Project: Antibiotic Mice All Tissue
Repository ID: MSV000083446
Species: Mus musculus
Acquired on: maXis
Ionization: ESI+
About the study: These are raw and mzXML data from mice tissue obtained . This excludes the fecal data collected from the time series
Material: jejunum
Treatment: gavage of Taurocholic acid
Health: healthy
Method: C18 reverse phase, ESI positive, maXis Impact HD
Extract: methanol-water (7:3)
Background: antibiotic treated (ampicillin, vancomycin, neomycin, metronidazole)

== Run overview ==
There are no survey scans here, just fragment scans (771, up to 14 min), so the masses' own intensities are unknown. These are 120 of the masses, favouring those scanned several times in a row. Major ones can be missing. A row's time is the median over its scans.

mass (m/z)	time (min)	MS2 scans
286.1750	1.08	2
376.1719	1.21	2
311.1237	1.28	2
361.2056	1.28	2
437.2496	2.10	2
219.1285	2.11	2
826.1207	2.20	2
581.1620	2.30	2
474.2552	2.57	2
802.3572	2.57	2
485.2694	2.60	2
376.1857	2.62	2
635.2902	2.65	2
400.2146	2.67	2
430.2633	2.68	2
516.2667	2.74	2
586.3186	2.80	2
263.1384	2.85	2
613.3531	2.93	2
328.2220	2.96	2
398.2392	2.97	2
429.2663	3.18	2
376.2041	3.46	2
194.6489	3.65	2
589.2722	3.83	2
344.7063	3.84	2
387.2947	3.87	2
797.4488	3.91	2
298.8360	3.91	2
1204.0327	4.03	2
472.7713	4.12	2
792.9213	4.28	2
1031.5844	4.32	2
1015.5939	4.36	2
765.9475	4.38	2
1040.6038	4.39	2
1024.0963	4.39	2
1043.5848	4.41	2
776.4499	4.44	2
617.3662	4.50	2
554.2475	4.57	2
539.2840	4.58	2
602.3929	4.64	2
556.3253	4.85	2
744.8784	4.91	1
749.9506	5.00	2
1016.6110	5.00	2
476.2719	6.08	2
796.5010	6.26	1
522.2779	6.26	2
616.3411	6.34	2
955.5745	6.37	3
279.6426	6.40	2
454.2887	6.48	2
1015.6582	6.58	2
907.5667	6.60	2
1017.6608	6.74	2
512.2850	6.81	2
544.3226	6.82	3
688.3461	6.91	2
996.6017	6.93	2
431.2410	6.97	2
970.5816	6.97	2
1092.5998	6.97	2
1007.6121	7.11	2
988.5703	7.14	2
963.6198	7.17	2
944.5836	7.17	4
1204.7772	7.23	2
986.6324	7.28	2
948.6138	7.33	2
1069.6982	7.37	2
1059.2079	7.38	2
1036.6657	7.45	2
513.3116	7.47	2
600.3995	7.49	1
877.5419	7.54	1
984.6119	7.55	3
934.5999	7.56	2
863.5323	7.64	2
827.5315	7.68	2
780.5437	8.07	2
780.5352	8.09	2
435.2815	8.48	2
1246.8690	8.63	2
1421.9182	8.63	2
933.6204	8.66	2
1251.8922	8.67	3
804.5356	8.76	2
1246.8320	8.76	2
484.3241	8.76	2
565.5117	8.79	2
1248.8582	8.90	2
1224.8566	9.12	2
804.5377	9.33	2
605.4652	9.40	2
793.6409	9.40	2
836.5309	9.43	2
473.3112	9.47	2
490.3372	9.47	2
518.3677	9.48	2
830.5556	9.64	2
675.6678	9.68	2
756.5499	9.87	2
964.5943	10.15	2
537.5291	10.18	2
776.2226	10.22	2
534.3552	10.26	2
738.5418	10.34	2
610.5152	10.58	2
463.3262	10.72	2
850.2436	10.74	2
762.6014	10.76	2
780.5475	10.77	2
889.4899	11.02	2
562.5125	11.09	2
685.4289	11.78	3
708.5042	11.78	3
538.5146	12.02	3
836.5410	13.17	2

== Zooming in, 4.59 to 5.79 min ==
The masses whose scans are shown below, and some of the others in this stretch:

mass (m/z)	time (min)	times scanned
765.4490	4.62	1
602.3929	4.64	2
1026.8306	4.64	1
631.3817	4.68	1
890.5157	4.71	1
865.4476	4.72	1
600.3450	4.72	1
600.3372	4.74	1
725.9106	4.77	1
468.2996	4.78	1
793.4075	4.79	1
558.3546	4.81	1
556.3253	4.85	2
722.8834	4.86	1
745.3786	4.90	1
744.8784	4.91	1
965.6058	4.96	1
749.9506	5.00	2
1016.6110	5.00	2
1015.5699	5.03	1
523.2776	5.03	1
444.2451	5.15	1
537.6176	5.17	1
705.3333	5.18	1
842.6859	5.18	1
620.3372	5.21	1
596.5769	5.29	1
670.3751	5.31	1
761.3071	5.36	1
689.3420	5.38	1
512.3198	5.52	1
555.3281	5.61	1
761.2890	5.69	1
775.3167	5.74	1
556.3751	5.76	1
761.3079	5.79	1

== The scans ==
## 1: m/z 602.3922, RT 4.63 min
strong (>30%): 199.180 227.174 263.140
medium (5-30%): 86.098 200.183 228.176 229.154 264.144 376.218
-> Likely formula C32H51N5O6 ([M+H]+, ion C32H52N5O6+). (p = 0.92). Class: Polypeptides.
Peaks: m/z 376.218 C15H30N5O6+; m/z 263.140 C14H19N2O3+; m/z 229.154 C11H21N2O3+; m/z 199.180 C11H23N2O+
Candidates for C32H51N5O6 [M+H]+, with the chance of each: CCC(C)C(N)C(=O)NC(C(=O)NC(C(=O)N1CCCC1C(=O)NC(Cc1ccccc1)C(=O)O)C(C)CC)C(C)CC (in silico) 0.11; other 0.89

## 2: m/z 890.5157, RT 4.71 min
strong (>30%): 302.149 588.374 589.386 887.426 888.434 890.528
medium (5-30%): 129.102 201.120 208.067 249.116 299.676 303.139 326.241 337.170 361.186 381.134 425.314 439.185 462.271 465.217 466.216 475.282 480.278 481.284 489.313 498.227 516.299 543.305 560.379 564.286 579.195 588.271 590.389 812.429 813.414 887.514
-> Likely formula C47H68N8O9 ([M+H]+, ion C47H69N8O9+). The selected precursor is its M+1 isotope peak. (p = 0.75)

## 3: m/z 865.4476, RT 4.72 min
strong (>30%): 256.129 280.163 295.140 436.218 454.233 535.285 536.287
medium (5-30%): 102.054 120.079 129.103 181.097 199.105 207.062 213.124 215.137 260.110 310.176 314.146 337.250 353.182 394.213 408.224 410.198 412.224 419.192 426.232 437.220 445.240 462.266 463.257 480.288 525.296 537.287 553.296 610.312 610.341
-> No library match. No formula scored well. Fragments with one fitting formula: 129.103 C6H13N2O+, 102.054 C4H8NO2+.

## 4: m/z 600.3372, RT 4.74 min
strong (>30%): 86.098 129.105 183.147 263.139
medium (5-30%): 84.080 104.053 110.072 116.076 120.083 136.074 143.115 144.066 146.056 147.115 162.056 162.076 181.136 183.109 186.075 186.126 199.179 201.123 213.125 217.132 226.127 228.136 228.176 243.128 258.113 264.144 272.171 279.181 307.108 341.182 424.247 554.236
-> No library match. No formula scored well. Fragments with one fitting formula: 84.080 C5H10N+.

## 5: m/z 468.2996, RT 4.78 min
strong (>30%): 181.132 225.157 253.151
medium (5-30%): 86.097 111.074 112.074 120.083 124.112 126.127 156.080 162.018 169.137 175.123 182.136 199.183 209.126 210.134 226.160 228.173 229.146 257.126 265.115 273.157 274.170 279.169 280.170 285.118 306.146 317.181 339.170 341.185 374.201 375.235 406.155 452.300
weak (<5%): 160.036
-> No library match. No formula scored well. Fragments with one fitting formula: 126.127 C8H16N+, 124.112 C8H14N+, 86.097 C5H12N+.

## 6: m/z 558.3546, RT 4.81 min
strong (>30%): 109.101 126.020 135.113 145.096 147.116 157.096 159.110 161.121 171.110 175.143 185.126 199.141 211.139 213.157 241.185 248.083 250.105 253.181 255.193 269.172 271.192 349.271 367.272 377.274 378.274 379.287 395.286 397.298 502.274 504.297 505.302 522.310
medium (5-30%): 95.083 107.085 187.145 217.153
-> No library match. No formula scored well. Fragments with one fitting formula: 147.116 C11H15+, 145.096 C6H13N2O2+, 109.101 C8H13+, 107.085 C8H11+.

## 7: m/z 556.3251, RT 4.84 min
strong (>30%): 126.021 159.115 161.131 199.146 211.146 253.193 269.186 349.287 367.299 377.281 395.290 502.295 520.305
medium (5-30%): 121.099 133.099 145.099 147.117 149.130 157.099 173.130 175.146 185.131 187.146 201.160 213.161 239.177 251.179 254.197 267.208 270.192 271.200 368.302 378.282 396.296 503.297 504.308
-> Likely formula C29H49NO7S ([M+H]+, ion C29H50NO7S+).

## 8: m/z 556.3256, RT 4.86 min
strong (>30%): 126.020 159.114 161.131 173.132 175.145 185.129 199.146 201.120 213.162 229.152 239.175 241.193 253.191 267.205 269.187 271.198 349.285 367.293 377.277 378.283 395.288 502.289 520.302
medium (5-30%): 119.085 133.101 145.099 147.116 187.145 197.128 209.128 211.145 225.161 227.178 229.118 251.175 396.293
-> Composition C29H50NO7S+; not identified further. This scan alone may not settle the call.

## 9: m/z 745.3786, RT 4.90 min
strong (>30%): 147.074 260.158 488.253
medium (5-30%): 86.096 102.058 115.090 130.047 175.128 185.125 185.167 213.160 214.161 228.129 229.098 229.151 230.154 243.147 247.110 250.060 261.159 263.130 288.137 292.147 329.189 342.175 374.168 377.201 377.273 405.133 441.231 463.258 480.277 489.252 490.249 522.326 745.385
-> Level 4: C40H47F3N8O3 | [M+H]+.
Peaks: m/z 745.385 precursor; m/z 228.129 C11H16F2N3+; m/z 213.160 C11H21N2O2+; m/z 175.128 C10H17F2+; m/z 86.096 C5H12N+

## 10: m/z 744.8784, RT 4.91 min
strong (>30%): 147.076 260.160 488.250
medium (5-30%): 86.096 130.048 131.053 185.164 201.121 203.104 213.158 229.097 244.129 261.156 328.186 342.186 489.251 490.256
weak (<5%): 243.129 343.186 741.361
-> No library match. No formula scored well. Fragments with one fitting formula: 147.076 C5H11N2O3+, 86.096 C5H12N+.

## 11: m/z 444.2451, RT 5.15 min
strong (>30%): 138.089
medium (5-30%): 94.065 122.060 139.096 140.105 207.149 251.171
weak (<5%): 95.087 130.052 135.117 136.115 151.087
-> Ion formula probably C19H34N5O7+. This spectrum alone may not be enough to confirm it. (p = 0.75).
Peaks: m/z 251.171 C9H23N4O4+; m/z 207.149 C12H19N2O+; m/z 151.087 C8H11N2O+; m/z 139.096 C6H11N4+; m/z 138.089 C6H10N4+•; m/z 135.117 C10H15+; m/z 122.060 C7H8NO+; m/z 94.065 C6H8N+

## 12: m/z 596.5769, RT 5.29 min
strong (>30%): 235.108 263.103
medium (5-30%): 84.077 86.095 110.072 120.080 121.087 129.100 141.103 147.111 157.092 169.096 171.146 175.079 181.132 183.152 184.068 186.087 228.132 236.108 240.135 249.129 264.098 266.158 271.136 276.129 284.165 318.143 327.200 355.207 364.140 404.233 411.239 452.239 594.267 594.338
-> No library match. No formula scored well. Fragments with one fitting formula: 147.111 C6H15N2O2+, 141.103 C7H13N2O+, 120.080 C8H10N+.

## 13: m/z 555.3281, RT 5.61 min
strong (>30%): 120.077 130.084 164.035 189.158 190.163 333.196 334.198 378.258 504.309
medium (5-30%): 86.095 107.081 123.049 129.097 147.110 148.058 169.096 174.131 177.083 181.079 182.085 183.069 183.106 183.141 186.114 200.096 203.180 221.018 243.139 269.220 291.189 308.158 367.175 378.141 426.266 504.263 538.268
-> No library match. No formula scored well. Fragments with one fitting formula: 107.081 C3H11N2O2+, 86.095 C5H12N+.

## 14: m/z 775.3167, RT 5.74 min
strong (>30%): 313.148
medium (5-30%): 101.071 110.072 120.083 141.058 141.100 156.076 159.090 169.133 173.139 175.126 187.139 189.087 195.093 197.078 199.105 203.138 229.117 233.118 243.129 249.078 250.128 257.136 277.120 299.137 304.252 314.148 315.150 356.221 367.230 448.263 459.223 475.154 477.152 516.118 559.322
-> Ion formula probably C40H47N4O12+. (p = 0.53). Class: Tetrapyrroles and derivatives.
Peaks: m/z 367.230 C17H35O8+; m/z 356.221 C22H30NO3+; m/z 299.137 C17H19N2O3+; m/z 277.120 C19H17O2+; m/z 250.128 C10H20NO6+; m/z 243.129 C6H19N4O6+; m/z 233.118 C14H17O3+; m/z 229.117 C10H17N2O4+; m/z 203.138 C9H19N2O3+; m/z 197.078 C5H13N2O6+; m/z 189.087 C7H13N2O4+; m/z 173.139 C7H17N4O+; m/z 169.133 C9H17N2O+; m/z 156.076 C6H10N3O2+; m/z 101.071 C4H9N2O+

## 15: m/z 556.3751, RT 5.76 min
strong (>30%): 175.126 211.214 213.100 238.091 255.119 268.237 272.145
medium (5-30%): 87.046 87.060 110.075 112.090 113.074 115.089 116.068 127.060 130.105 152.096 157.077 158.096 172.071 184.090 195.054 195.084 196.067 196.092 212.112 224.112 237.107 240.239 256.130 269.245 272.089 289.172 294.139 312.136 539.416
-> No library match. No formula scored well. Fragments with one fitting formula: 172.071 C6H10N3O3+, 158.096 C11H12N+.

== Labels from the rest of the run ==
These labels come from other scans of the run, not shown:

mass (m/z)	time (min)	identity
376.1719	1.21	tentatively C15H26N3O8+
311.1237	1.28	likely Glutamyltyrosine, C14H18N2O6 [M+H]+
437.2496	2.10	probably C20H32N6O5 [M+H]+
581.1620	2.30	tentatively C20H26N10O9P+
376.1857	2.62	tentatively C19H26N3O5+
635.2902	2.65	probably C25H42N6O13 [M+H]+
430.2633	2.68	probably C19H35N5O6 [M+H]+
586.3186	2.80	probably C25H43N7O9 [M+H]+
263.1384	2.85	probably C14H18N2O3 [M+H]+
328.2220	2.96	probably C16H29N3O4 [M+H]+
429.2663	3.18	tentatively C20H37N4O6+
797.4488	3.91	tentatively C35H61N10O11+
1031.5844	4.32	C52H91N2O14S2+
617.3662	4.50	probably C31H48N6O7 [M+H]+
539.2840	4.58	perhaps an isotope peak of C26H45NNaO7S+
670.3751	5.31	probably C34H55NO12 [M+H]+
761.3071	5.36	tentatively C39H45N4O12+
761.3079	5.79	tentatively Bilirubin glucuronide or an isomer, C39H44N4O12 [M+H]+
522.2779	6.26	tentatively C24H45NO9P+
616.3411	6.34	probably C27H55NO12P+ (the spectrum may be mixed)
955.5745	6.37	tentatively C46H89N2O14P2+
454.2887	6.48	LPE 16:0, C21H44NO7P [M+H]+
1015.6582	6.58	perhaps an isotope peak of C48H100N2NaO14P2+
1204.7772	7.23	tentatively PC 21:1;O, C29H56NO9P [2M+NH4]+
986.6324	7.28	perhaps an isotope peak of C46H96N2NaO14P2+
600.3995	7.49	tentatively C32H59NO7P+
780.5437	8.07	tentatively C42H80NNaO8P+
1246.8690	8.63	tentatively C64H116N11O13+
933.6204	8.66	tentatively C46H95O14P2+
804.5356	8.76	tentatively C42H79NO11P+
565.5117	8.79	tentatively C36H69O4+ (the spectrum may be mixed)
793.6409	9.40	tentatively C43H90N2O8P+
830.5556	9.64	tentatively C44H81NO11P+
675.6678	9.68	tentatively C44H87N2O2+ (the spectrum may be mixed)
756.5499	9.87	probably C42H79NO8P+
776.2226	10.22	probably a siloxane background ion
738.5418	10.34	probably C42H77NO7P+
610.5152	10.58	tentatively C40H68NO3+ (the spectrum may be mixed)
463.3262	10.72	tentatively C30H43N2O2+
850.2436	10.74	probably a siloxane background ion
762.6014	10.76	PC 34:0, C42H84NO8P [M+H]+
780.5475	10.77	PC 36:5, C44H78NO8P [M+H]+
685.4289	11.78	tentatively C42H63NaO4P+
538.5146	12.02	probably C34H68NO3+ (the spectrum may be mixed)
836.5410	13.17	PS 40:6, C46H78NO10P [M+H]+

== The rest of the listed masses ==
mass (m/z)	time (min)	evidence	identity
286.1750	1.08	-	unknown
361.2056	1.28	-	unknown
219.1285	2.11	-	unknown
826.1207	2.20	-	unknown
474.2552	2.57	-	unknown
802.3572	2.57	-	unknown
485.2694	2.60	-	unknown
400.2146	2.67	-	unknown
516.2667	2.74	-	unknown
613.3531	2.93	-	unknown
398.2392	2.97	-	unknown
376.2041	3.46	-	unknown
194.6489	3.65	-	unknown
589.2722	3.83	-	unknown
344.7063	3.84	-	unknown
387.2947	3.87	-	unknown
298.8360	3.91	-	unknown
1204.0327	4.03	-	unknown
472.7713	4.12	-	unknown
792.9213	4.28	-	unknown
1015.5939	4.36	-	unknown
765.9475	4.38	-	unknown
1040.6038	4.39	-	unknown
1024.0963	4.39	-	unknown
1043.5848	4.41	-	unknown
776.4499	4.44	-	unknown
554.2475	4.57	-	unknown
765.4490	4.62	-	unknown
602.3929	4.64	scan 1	probably C32H51N5O6 [M+H]+
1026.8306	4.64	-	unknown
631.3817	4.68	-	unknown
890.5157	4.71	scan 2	perhaps an isotope peak of C47H69N8O9+
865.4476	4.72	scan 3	unknown
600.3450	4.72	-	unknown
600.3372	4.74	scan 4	unknown
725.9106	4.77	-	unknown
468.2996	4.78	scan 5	unknown
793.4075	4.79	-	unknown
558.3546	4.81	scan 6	unknown
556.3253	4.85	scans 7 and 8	probably C29H49NO7S [M+H]+
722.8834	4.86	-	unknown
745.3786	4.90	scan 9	probably C40H47F3N8O3 [M+H]+
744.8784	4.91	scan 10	unknown
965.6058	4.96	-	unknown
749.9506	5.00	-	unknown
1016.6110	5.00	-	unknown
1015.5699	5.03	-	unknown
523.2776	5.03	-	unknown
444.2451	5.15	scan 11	tentatively C19H34N5O7+
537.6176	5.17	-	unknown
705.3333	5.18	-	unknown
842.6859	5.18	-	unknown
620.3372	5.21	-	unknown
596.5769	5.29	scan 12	unknown
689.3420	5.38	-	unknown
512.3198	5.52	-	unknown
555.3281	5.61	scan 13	unknown
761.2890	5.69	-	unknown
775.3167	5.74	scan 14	tentatively C40H47N4O12+
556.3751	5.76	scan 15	unknown
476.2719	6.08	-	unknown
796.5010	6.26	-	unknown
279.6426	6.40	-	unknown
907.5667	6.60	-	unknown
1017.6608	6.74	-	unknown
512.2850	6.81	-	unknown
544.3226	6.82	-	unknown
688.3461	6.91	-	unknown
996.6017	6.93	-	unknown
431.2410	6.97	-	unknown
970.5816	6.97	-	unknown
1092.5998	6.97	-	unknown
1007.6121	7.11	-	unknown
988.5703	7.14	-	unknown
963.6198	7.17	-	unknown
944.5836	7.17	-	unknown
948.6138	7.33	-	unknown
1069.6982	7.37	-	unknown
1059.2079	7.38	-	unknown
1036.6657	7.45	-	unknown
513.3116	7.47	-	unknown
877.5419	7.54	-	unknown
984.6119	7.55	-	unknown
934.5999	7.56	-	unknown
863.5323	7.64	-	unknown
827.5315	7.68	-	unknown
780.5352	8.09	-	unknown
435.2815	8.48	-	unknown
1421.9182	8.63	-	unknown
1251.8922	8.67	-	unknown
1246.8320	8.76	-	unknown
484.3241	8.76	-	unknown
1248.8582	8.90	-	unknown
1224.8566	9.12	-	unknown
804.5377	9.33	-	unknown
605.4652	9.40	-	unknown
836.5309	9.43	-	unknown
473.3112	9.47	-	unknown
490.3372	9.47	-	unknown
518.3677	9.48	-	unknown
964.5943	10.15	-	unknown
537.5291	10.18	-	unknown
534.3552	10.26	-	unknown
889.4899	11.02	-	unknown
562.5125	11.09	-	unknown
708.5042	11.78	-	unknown